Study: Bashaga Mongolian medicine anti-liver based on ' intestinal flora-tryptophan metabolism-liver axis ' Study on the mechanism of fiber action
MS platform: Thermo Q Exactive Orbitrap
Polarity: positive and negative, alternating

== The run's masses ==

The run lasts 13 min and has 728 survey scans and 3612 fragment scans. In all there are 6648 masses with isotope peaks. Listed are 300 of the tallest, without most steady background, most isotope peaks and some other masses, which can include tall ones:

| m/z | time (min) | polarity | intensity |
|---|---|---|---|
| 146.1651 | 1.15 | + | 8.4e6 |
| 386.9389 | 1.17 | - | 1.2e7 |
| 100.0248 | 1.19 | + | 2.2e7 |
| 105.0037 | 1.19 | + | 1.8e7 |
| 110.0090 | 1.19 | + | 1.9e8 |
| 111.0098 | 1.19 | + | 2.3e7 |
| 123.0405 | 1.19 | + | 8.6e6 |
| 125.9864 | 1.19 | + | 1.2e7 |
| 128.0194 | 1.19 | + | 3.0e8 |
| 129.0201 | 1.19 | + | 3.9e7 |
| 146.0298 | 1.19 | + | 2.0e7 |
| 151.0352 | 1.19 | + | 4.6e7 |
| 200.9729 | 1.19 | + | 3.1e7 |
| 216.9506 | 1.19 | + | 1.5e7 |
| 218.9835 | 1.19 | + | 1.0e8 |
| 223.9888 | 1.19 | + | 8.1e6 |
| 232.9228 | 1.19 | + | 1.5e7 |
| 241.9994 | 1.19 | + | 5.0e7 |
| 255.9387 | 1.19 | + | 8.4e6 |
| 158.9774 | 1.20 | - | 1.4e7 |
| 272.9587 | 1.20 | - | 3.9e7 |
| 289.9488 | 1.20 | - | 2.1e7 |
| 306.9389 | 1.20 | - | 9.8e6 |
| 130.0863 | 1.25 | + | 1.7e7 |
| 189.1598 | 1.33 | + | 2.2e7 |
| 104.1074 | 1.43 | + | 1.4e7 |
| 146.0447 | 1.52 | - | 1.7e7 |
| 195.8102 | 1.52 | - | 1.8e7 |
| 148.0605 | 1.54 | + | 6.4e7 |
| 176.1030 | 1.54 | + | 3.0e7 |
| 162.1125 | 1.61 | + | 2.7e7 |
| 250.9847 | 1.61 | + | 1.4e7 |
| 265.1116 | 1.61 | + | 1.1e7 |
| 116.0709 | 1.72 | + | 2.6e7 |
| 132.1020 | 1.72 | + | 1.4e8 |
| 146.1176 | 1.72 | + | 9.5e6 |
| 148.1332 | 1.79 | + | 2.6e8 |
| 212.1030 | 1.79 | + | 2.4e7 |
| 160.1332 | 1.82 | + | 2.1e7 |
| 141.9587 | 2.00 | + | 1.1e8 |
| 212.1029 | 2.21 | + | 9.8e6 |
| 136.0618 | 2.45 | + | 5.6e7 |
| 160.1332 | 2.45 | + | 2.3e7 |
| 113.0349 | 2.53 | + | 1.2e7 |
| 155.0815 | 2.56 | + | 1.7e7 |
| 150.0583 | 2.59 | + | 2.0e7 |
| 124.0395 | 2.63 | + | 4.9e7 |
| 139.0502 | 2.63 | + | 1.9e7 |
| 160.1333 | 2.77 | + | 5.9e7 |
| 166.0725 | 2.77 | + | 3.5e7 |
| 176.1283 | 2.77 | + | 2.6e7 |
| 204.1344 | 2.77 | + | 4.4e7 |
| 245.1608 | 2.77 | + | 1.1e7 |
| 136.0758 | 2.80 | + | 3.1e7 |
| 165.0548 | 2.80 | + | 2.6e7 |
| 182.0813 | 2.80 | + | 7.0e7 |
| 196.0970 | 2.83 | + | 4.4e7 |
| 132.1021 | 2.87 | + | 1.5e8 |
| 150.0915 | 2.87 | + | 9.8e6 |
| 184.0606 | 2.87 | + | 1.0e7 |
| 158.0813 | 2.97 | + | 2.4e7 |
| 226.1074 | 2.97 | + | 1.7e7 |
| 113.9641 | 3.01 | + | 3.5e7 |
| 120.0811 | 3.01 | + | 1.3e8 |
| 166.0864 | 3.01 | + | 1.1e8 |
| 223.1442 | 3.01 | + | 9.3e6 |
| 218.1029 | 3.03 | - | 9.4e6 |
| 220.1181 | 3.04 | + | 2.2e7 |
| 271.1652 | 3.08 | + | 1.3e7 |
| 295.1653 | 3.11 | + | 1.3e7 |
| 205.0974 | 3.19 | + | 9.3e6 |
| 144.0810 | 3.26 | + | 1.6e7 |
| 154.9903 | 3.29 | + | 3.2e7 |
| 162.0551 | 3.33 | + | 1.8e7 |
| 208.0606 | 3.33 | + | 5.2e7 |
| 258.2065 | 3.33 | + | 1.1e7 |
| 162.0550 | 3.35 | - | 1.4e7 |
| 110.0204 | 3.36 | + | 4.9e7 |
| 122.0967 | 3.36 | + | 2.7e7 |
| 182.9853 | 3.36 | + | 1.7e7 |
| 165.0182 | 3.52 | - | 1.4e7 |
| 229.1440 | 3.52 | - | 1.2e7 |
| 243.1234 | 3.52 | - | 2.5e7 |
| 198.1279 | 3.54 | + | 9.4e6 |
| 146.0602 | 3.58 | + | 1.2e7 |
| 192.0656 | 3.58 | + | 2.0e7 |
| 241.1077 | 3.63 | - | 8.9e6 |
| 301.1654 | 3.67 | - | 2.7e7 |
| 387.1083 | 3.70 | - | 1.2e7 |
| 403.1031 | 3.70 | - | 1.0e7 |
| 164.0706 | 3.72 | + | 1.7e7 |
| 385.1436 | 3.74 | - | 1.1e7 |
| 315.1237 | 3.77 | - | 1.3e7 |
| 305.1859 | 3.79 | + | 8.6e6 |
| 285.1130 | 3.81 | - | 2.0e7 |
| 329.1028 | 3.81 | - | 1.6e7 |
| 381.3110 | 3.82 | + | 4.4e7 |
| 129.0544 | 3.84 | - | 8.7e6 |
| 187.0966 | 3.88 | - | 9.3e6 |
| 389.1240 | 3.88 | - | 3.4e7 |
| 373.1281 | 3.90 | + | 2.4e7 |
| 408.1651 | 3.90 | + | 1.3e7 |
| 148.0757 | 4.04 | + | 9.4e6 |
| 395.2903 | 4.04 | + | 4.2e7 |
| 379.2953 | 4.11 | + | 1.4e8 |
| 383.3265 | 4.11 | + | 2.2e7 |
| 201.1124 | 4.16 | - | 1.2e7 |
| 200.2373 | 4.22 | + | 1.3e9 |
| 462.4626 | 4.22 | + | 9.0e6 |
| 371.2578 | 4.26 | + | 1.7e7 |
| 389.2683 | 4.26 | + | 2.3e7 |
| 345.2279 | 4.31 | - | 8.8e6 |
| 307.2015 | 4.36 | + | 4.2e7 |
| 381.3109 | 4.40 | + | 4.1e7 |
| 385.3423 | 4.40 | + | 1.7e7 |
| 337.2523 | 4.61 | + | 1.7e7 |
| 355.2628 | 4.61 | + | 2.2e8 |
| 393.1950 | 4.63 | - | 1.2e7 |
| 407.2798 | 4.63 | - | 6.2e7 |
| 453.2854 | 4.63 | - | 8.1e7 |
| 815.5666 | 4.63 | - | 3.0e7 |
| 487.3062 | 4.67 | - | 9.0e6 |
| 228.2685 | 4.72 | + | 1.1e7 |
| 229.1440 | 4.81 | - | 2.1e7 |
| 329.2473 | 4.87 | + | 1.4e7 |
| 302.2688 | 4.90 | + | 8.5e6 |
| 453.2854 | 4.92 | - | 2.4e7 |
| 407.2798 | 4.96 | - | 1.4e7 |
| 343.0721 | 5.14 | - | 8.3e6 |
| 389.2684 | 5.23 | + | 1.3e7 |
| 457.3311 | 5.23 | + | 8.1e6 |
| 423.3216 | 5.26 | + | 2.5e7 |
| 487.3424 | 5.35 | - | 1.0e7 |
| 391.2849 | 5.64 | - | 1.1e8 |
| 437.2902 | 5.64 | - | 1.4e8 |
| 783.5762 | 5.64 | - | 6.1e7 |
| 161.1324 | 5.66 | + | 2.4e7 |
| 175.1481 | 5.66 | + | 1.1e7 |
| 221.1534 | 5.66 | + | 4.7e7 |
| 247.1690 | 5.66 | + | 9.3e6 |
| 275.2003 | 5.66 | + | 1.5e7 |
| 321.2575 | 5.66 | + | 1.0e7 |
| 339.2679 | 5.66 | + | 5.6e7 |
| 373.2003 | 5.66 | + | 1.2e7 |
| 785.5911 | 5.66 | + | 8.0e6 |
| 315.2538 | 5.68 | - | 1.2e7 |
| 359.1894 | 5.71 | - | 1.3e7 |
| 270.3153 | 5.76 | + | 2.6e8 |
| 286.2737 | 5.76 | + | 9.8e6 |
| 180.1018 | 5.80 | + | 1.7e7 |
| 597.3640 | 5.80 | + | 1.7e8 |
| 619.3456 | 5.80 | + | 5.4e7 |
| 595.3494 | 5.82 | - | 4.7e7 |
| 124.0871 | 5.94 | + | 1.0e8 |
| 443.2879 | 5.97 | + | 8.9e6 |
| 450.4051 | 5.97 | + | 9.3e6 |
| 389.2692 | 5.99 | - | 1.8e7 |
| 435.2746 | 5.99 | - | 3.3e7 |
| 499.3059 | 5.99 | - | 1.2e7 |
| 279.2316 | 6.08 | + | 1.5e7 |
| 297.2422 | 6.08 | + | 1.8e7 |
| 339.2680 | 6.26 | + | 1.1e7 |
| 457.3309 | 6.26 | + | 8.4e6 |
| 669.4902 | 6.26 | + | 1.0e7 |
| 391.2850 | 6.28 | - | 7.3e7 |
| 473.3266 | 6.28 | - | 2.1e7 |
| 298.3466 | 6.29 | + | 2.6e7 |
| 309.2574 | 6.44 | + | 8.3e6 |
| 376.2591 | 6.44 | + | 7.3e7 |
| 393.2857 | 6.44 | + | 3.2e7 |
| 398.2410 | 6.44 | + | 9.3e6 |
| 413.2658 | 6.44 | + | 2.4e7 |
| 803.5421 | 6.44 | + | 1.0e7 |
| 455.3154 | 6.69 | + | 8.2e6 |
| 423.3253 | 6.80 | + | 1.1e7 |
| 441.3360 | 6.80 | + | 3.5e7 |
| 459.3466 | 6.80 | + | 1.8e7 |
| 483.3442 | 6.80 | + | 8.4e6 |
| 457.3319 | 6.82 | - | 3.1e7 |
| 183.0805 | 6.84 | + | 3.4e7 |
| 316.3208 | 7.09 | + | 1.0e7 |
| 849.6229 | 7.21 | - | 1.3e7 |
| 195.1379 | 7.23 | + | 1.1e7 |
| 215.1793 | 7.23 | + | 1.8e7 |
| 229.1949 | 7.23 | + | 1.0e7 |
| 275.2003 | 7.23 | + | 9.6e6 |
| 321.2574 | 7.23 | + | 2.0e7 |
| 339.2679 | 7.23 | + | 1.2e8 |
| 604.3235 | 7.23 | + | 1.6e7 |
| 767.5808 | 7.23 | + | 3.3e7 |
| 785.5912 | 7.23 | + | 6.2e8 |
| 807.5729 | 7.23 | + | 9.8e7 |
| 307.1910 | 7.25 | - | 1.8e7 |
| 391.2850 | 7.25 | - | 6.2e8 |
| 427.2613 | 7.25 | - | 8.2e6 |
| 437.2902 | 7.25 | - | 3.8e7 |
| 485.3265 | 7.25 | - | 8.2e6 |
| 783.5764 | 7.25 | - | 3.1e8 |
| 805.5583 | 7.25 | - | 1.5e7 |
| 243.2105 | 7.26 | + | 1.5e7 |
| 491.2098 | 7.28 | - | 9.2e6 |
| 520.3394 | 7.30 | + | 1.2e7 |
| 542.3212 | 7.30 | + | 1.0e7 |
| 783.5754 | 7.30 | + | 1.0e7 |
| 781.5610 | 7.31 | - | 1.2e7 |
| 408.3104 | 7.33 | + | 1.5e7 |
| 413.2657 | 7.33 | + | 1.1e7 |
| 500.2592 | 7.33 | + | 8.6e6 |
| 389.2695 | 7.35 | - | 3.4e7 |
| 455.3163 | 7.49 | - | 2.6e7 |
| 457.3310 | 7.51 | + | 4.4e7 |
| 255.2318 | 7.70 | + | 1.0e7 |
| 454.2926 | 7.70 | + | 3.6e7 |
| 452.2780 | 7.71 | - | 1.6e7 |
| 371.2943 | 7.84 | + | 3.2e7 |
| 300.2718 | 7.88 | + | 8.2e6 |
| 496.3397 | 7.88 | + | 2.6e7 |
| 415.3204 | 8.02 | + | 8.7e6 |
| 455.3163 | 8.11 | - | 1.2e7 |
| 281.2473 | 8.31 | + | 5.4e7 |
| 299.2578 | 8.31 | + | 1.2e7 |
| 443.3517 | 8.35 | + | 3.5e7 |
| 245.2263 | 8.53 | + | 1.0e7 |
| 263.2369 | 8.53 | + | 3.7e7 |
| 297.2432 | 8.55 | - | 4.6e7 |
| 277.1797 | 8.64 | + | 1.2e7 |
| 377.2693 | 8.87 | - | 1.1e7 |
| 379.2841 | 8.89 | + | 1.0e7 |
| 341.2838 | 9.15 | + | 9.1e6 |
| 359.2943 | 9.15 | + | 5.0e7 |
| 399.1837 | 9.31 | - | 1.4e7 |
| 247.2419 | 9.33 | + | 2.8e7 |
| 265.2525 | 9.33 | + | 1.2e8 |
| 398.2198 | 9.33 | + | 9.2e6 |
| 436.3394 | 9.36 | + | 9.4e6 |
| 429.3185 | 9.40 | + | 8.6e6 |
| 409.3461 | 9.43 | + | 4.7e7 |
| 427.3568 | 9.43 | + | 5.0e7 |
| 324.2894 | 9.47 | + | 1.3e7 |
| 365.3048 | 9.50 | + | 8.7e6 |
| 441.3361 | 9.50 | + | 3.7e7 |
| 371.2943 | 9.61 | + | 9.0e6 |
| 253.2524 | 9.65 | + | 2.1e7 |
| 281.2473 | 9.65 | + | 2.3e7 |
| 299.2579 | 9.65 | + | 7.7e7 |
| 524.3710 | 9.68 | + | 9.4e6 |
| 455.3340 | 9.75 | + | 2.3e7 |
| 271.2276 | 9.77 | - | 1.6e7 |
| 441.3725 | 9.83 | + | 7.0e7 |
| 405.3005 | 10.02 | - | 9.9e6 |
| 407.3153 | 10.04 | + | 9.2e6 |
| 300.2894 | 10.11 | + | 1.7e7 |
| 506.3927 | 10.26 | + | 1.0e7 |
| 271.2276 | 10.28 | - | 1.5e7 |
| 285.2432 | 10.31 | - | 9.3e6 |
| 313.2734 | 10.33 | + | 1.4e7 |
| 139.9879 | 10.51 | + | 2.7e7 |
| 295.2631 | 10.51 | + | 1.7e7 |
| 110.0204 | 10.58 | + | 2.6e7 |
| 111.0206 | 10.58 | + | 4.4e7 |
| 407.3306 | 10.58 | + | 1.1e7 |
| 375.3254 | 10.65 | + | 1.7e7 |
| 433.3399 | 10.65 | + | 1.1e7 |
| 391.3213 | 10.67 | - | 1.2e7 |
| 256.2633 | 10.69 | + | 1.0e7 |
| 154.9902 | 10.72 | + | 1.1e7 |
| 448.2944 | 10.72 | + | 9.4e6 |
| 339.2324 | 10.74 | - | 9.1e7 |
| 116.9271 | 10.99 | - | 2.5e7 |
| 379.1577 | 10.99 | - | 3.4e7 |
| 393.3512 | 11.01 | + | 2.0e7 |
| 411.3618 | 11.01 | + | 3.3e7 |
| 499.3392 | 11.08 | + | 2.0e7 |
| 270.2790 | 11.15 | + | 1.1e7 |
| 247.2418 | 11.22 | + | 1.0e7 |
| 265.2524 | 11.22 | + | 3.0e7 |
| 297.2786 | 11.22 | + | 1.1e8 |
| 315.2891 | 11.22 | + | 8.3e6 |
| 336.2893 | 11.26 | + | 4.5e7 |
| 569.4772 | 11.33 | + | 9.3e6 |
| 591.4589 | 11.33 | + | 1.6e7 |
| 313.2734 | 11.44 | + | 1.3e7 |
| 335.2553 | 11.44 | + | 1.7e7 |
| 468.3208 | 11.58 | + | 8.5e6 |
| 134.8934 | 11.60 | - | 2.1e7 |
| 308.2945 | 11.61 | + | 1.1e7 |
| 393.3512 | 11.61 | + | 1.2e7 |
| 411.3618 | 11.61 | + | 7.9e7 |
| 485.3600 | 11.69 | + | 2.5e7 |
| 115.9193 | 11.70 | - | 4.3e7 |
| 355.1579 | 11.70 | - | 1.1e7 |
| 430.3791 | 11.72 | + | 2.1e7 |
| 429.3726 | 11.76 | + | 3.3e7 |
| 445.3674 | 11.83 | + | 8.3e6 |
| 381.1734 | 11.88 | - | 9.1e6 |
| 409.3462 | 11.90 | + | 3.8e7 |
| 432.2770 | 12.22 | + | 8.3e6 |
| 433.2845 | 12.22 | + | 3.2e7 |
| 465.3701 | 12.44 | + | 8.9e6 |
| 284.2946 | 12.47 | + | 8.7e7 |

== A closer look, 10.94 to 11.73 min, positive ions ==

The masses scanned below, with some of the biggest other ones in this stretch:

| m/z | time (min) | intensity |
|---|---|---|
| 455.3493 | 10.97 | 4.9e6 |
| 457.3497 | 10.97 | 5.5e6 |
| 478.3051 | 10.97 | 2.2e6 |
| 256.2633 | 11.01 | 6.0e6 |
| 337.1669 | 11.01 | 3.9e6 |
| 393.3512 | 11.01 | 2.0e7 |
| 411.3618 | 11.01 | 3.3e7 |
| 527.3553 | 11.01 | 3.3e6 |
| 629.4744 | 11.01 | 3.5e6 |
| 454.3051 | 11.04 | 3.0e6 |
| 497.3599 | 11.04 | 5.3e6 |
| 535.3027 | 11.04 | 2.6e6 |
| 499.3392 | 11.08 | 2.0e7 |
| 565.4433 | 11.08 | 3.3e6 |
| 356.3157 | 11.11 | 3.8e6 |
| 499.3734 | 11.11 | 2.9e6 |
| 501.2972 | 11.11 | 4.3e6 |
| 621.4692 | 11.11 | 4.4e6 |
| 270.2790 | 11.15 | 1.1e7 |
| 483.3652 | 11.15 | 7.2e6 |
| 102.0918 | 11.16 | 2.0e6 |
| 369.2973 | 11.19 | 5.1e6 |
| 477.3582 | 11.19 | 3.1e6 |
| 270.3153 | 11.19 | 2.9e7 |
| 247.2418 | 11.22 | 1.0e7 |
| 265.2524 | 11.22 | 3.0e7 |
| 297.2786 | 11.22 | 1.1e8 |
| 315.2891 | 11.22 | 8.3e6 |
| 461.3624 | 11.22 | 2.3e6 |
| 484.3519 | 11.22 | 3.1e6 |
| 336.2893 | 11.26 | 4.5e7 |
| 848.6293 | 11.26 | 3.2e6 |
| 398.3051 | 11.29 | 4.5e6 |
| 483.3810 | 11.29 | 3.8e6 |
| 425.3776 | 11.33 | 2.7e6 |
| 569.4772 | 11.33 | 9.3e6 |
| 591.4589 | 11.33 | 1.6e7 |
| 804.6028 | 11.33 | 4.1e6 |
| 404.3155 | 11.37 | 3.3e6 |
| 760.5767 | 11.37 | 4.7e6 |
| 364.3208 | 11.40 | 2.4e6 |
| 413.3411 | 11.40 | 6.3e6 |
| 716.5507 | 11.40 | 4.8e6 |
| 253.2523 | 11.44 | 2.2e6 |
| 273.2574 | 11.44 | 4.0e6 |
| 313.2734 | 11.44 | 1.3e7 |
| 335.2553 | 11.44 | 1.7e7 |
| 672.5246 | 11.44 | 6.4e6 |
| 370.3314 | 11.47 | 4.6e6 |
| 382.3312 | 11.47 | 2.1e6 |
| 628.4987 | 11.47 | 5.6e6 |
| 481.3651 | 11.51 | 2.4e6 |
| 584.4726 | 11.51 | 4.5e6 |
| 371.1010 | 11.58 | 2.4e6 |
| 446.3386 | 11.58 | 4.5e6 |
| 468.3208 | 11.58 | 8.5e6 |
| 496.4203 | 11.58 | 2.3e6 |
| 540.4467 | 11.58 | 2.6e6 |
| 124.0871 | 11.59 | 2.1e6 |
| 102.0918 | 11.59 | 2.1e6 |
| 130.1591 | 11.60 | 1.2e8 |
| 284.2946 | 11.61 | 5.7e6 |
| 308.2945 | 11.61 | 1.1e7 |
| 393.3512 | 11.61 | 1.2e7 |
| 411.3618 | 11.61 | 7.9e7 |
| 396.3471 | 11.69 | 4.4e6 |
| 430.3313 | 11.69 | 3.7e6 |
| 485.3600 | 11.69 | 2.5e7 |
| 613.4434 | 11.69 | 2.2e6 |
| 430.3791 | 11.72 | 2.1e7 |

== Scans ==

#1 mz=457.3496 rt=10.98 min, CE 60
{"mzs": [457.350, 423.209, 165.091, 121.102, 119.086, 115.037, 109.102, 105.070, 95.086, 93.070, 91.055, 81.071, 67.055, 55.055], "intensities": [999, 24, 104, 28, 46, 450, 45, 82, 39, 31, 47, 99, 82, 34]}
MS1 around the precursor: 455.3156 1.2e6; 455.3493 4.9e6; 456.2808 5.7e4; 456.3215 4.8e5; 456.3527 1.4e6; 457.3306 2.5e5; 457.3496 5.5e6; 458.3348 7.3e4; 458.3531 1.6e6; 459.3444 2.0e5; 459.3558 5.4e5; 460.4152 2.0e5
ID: Best ion formula, uncertain: C24H50NaO6+. This ion alone may not settle the call. (p = 0.56)

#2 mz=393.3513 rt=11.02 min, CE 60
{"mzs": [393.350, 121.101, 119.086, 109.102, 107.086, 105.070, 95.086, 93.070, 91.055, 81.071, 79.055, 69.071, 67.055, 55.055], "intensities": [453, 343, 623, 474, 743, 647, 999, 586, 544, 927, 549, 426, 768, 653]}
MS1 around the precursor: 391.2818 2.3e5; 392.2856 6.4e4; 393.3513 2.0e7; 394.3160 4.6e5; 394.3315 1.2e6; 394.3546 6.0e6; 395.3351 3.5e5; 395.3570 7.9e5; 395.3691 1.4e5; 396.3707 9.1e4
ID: Best ion formula, uncertain: C29H45+. (p = 0.74)

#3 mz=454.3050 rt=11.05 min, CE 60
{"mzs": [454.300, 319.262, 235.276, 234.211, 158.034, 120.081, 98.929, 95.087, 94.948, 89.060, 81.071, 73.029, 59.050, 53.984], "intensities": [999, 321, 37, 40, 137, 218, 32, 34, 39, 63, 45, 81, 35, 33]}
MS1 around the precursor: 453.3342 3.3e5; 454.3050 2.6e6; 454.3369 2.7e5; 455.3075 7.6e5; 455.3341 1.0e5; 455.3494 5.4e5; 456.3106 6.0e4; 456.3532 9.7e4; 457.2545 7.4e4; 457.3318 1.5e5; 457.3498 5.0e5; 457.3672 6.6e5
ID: Low-mass fragments fit 120.081 C8H10N+, 89.060 C4H9O2+, 73.029 C3H5O2+. Often a marker: 120.081 (phenylalanine immonium), 89.060 (polyethylene glycol unit); isomers are possible. Formula: undetermined. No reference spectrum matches.

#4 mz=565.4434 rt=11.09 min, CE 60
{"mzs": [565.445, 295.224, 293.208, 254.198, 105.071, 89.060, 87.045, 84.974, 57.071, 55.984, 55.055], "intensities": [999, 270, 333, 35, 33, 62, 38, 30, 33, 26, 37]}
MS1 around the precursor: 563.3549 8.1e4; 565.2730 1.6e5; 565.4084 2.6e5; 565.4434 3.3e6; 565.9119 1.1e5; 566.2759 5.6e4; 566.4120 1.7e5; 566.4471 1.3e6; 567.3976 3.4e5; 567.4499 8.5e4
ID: Low-mass fragments fit 105.071 C8H9+, 89.060 C4H9O2+, 87.045 C4H7O2+. Often a marker: 89.060 (polyethylene glycol unit); isomers are possible. Formula: undetermined. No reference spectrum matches.

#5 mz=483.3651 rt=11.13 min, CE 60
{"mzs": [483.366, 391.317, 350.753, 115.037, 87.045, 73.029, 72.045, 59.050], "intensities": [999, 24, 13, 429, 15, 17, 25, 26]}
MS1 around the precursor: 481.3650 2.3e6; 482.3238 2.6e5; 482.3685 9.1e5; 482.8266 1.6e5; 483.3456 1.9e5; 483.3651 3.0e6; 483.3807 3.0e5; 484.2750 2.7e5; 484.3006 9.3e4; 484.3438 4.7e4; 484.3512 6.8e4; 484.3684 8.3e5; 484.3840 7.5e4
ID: Best ion formula, uncertain: C26H52NaO6+. (p = 0.60)

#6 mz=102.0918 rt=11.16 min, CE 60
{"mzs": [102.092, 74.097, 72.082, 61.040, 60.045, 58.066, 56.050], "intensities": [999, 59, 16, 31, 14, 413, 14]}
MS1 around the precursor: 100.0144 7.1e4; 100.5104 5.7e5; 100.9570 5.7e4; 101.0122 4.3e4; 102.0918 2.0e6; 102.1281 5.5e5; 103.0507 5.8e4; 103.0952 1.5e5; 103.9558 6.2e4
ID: Precursor loses CO to 74.097. Low-mass fragments fit 74.097 C4H12N+. Formula: undetermined. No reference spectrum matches.

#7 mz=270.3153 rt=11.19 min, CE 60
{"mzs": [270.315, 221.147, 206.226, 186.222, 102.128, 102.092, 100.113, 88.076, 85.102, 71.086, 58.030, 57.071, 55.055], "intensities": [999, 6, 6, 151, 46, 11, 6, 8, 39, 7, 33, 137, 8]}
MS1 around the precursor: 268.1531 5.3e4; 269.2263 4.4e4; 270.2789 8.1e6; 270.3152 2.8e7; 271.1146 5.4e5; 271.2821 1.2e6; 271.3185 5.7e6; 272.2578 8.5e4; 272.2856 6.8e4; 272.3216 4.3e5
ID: Low-mass fragments fit 102.128 C6H16N+, 85.102 C6H13+. Formula: undetermined. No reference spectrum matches.

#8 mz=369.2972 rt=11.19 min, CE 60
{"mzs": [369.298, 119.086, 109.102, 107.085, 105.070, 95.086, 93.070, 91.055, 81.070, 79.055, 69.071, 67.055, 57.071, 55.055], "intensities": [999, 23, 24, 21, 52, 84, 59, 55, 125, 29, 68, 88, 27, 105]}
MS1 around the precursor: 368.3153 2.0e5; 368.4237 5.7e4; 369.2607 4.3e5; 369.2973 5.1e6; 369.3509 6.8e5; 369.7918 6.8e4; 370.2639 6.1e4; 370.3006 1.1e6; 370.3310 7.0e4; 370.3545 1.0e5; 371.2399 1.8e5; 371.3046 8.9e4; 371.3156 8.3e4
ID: Low-mass fragments fit 95.086 C7H11+, 93.070 C7H9+, 81.070 C6H9+, 69.071 C5H9+, 67.055 C5H7+. Formula: undetermined. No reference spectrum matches.

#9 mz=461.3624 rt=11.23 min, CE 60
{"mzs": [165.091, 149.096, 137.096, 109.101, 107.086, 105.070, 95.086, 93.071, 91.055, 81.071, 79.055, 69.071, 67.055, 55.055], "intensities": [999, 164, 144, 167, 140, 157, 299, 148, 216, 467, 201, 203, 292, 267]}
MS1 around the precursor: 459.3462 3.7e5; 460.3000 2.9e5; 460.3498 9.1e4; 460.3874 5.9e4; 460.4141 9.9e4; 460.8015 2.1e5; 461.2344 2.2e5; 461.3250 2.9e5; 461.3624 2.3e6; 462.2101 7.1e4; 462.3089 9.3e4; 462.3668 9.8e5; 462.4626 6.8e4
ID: Ion C29H49O4+, likely [M+H]+ of C29H48O4; structure open. (p = 0.72).
Structure candidates for C29H48O4 [M+H]+, most likely first: 13'-carboxy-alpha-tocopherol, Cc1c(C)c2c(c(C)c1O)CCC(C)(CCCC(C)CCCC(C)CCCC(C)C(=O)O)O2: 29%; other: 71%

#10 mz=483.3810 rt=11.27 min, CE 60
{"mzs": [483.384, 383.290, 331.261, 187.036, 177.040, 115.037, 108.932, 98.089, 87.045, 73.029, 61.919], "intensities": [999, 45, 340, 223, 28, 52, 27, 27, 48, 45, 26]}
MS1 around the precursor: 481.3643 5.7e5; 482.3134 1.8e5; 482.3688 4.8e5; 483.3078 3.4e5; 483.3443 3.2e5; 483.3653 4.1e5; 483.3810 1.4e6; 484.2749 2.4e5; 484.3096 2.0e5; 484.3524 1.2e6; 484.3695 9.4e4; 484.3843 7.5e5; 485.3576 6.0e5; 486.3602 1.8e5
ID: Low-mass fragments fit 87.045 C4H7O2+, 73.029 C3H5O2+. Formula: undetermined. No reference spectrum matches.

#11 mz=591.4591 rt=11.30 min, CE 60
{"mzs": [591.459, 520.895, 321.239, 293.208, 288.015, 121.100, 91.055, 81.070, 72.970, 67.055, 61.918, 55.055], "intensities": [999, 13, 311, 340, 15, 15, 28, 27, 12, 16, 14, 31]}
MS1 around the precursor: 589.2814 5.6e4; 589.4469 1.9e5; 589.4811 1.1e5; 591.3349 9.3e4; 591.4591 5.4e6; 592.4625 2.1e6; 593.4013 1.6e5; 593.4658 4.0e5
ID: Best ion formula, uncertain: C34H64NaO6+. This ion alone may not settle the call.

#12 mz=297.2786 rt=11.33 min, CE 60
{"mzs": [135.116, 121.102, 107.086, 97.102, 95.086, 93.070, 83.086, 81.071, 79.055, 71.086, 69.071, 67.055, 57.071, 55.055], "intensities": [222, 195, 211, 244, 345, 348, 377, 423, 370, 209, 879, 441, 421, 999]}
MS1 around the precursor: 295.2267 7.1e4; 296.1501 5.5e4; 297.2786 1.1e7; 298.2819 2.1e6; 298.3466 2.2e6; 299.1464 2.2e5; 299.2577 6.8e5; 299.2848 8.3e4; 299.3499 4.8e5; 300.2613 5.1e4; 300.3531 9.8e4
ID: A weak lead: FA 18:1 methyl ester, C19H36O2, [M+H]+. (p = 0.64)

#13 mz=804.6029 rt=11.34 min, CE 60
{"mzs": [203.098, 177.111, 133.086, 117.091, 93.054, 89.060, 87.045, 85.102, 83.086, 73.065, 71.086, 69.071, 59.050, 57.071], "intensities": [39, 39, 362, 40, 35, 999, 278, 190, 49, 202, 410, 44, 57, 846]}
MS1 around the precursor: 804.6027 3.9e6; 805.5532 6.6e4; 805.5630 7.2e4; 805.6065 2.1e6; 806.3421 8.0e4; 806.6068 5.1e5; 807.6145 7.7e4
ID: [M+NH4]+ of C40H82O14; a weak lead is CCCCCCCCCCCCCCOCCOCCOCCOCCOCCOCCOCCOCCOCCOCCOCCOCCOCCO or something close to it. (p = 0.51)

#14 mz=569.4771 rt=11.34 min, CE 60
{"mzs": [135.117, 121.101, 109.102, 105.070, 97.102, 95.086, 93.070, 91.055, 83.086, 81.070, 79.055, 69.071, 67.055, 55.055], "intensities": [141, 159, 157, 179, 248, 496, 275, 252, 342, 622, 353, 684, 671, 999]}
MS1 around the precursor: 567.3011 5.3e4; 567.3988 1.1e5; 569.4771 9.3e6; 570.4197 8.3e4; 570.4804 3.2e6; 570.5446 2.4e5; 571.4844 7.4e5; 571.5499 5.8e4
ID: Best ion formula, uncertain: C34H65O6+. This ion alone may not settle the call. (p = 0.73)

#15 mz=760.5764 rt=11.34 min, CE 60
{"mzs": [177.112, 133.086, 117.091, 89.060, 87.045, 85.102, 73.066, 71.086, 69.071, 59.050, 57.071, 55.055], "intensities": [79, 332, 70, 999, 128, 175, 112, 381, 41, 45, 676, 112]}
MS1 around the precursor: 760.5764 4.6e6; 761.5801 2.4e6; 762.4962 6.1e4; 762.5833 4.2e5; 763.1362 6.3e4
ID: [M+NH4]+ of C38H78O13; a weak lead is CCCCCCCCCCCCCCOCCOCCOCCOCCOCCOCCOCCOCCOCCOCCOCCOCCO or something close to it. (p = 0.52)

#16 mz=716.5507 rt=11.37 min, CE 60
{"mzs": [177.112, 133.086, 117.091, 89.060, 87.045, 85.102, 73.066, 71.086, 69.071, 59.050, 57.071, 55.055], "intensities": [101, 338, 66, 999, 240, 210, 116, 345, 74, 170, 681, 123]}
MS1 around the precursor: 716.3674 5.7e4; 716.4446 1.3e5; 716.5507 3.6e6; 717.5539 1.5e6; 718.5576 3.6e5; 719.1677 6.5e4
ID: [M+NH4]+ of C36H74O12; a weak lead is CCCCCCCCCCCCCCOCCOCCOCCOCCOCCOCCOCCOCCOCCOCCOCCO or something close to it. (p = 0.56)

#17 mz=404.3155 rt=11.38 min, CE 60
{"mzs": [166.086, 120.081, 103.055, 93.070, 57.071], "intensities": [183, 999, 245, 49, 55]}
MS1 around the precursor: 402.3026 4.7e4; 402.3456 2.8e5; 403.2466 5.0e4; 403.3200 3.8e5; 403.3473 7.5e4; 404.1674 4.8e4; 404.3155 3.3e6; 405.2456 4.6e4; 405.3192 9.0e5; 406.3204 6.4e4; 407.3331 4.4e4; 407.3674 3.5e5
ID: [M+H]+ of C25H41NO3; probably Phe-C16:0, CCCCCCCCCCCCCCCC(=O)NC(Cc1ccccc1)C(=O)O or a near isomer. (p = 0.81)

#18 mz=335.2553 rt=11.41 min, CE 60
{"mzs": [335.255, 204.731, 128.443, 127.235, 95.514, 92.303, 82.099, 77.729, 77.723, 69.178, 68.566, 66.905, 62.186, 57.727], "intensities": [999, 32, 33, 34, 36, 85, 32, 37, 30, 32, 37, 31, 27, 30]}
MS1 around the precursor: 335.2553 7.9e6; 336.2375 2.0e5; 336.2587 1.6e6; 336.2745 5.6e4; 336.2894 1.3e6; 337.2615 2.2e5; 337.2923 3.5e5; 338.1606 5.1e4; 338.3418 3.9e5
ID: Ion formula C19H36NaO3+; adduct and structure open. This ion alone may not settle the call.

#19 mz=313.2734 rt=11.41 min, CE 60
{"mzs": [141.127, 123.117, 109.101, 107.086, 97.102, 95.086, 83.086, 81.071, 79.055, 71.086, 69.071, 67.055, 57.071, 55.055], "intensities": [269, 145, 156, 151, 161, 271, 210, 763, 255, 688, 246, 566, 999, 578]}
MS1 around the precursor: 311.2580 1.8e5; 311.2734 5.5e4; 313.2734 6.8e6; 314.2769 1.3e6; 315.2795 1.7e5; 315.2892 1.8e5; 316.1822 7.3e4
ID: Probably MG 16:0, C19H38O4, as [M+H-H2O]+. (p = 0.86)

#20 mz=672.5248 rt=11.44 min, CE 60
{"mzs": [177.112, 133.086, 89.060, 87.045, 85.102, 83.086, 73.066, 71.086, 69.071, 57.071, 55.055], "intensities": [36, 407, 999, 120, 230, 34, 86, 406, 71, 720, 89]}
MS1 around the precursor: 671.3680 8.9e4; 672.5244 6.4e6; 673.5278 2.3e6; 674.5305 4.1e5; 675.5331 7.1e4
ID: [M+NH4]+ of C34H70O11; a weak lead is CCCCCCCCCCCCCCOCCOCCOCCOCCOCCOCCOCCOCCOCCOCCO or something close to it. (p = 0.60)

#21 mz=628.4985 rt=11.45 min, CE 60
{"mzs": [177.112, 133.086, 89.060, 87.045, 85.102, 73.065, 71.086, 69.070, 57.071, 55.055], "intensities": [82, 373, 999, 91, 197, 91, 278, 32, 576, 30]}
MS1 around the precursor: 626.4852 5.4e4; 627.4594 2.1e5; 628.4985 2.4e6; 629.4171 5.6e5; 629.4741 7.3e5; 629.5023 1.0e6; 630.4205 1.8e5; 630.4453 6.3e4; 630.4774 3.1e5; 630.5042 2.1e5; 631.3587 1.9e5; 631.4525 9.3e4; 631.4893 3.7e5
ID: Ion C32H70NO10+, likely [M+NH4]+ of C32H66O10; structure open. (p = 0.96)

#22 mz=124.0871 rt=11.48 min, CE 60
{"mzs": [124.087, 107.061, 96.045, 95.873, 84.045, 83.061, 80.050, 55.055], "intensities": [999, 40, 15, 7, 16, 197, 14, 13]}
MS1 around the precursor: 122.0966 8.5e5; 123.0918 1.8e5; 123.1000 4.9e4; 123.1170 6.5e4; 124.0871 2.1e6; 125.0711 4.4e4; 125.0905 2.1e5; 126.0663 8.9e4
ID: Ion formula C6H10N3+; adduct and structure open. (p = 1.00)

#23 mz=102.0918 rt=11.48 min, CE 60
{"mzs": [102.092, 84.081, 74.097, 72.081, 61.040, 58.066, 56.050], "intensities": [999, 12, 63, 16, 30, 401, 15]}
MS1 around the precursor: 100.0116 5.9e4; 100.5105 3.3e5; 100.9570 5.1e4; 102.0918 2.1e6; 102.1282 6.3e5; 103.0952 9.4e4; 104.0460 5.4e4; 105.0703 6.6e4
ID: Ion formula C5H12NO+; adduct and structure open. (p = 1.00)

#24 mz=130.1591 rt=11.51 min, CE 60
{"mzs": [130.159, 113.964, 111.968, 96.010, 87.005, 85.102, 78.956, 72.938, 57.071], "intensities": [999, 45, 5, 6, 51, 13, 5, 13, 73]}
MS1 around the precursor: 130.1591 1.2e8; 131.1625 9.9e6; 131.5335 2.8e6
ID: Precursor loses C2H7N to 85.102. Best ion formula, uncertain: C8H20N+.

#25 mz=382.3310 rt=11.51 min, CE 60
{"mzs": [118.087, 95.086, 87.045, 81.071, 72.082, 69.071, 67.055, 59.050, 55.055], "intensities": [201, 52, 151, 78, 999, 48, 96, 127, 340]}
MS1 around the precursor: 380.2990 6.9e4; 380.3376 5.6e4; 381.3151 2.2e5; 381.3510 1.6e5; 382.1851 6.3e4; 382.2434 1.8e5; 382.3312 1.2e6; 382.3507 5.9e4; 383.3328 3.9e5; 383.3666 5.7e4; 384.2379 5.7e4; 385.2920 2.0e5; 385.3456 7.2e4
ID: Probably FA 18:1 amide of valine, C23H43NO3, as [M+H]+. (p = 0.82)

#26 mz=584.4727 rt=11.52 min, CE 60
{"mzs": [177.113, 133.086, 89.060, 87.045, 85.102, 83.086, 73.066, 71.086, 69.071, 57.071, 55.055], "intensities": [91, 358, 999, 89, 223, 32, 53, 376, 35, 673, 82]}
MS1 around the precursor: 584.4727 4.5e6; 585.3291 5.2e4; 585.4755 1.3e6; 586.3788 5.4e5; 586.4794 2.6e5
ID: [M+NH4]+ of C30H62O9; a weak lead is CCCCCCCCCCCCCCOCCOCCOCCOCCOCCOCCOCCOCCO or something close to it. (p = 0.60)

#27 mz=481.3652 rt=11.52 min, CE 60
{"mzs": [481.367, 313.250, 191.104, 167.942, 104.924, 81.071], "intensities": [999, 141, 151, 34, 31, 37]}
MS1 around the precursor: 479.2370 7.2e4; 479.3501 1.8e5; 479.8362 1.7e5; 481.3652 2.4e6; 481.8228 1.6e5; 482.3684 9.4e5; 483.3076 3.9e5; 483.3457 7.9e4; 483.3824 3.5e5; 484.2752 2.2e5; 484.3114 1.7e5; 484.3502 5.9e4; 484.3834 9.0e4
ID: Best ion formula, uncertain: C30H50NaO3+. This scan alone may not settle the call.

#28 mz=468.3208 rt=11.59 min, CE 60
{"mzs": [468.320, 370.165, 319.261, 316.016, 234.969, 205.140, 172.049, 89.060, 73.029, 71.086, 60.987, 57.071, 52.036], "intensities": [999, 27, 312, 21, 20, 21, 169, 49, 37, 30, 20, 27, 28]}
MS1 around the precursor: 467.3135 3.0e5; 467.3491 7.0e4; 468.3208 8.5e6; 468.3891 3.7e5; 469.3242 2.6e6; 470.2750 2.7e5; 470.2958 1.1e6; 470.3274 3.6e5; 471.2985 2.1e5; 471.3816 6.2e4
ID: Low-mass fragments fit 89.060 C4H9O2+, 73.029 C3H5O2+, 71.086 C5H11+. Often a marker: 89.060 (polyethylene glycol unit); isomers are possible. Formula: undetermined. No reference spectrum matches.

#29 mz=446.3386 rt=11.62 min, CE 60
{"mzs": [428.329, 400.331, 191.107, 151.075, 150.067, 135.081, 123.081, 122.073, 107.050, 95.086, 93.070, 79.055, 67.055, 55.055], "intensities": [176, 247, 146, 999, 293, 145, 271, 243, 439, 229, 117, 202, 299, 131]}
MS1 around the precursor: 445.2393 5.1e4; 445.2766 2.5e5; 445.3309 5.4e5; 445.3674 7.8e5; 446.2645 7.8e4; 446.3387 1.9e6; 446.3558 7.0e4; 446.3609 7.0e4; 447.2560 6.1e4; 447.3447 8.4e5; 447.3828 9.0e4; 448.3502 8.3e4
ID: Precursor loses H2O to 428.329. Low-mass fragments fit 123.081 C8H11O+, 107.050 C7H7O+, 95.086 C7H11+, 79.055 C6H7+, 67.055 C5H7+. Formula: undetermined. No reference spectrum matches.

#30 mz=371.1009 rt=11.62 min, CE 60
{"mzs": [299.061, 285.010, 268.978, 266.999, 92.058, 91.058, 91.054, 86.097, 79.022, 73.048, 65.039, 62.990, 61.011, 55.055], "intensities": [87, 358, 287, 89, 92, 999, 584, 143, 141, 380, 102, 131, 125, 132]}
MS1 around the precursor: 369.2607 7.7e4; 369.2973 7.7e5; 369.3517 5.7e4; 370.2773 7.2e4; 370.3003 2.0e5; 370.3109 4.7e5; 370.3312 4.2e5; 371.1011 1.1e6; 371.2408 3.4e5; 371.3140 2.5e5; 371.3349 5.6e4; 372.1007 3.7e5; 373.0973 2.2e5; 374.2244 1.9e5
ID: Low-mass fragments fit 91.054 C7H7+, 86.097 C5H12N+, 65.039 C5H5+. Often a marker: 91.054 (benzyl or tropylium); isomers are possible. Formula: undetermined. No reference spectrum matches. The spectrum may be mixed.

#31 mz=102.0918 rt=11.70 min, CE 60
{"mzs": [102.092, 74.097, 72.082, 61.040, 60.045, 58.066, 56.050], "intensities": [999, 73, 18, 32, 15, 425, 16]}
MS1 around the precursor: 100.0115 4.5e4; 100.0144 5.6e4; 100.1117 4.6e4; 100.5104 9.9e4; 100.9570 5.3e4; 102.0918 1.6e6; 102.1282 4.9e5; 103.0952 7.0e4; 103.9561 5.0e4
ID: Precursor loses CO to 74.097. Low-mass fragments fit 74.097 C4H12N+. Formula: undetermined. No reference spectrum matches.

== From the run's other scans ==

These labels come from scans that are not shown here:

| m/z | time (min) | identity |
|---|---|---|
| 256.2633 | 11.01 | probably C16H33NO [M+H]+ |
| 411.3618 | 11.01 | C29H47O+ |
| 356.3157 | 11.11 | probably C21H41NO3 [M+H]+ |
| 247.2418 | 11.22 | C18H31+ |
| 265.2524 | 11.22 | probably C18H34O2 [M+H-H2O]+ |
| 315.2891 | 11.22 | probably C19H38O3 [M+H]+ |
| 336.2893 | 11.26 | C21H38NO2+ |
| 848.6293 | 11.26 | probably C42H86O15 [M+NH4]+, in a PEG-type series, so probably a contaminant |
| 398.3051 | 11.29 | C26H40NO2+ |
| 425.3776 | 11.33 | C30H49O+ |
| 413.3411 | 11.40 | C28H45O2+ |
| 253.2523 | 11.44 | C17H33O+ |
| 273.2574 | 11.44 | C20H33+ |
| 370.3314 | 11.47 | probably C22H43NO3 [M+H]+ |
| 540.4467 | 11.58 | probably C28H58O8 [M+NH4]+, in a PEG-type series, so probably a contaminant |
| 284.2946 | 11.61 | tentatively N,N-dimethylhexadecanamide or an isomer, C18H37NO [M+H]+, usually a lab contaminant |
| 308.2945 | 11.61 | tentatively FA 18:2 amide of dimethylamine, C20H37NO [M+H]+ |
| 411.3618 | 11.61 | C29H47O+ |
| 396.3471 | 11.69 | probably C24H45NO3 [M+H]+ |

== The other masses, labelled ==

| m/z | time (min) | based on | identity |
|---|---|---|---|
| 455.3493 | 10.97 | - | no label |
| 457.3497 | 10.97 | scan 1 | tentatively C24H50NaO6+ |
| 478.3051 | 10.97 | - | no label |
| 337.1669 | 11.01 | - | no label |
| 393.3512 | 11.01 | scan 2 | tentatively C29H45+ |
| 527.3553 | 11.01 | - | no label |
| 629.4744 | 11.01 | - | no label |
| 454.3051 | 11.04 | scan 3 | no label |
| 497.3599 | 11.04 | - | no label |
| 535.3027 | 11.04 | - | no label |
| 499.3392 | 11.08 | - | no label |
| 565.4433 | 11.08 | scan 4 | no label |
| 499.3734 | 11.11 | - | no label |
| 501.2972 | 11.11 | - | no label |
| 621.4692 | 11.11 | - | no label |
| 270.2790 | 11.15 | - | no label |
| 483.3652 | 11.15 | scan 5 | tentatively C26H52NaO6+ |
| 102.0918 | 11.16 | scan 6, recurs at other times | no label (perhaps background, or a peak's tail) |
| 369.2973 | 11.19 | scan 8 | no label |
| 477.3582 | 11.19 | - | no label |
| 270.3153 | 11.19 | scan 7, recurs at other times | no label (perhaps background, or a peak's tail) |
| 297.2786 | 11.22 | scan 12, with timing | tentatively FA 18:1 methyl ester, C19H36O2 [M+H]+, though it may just be [M+H-H2O]+ of the molecule that gives 315.2891 (C19H38O3) |
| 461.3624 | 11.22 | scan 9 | probably C29H48O4 [M+H]+ |
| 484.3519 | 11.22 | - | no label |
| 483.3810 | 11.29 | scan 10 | no label |
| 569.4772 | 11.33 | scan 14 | tentatively C34H65O6+ |
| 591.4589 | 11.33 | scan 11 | tentatively C34H64NaO6+ |
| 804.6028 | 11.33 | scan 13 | tentatively CCCCCCCCCCCCCCOCCOCCOCCOCCOCCOCCOCCOCCOCCOCCOCCOCCOCCO or an isomer, C40H82O14 [M+NH4]+, usually a lab contaminant |
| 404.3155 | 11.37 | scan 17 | likely Phe-C16:0 or an isomer, C25H41NO3 [M+H]+ |
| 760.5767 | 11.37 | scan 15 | tentatively CCCCCCCCCCCCCCOCCOCCOCCOCCOCCOCCOCCOCCOCCOCCOCCOCCO or an isomer, C38H78O13 [M+NH4]+, usually a lab contaminant |
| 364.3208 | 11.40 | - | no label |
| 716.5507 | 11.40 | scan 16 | tentatively CCCCCCCCCCCCCCOCCOCCOCCOCCOCCOCCOCCOCCOCCOCCOCCO or an isomer, C36H74O12 [M+NH4]+, usually a lab contaminant |
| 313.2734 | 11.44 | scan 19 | likely MG 16:0, C19H38O4 [M+H-H2O]+ |
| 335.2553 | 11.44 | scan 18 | probably C19H36NaO3+ |
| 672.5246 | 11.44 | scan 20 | tentatively CCCCCCCCCCCCCCOCCOCCOCCOCCOCCOCCOCCOCCOCCOCCO or an isomer, C34H70O11 [M+NH4]+, usually a lab contaminant |
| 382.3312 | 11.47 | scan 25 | likely FA 18:1 amide of valine, C23H43NO3 [M+H]+ |
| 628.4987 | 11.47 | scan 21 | probably C32H66O10 [M+NH4]+, in a PEG-type series, so probably a contaminant |
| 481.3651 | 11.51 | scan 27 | tentatively C30H50NaO3+ |
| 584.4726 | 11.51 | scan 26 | tentatively CCCCCCCCCCCCCCOCCOCCOCCOCCOCCOCCOCCOCCO or an isomer, C30H62O9 [M+NH4]+, usually a lab contaminant |
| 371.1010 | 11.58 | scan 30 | no label |
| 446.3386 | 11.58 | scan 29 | no label |
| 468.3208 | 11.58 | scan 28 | no label |
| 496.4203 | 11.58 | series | likely an ethoxylated polymer, one of a series with steps of C2H4O |
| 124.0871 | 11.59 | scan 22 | C6H10N3+ |
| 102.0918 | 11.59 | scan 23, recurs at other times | C5H12NO+ (perhaps background, or a peak's tail) |
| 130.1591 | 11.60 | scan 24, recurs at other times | tentatively C8H20N+ (perhaps background, or a peak's tail) |
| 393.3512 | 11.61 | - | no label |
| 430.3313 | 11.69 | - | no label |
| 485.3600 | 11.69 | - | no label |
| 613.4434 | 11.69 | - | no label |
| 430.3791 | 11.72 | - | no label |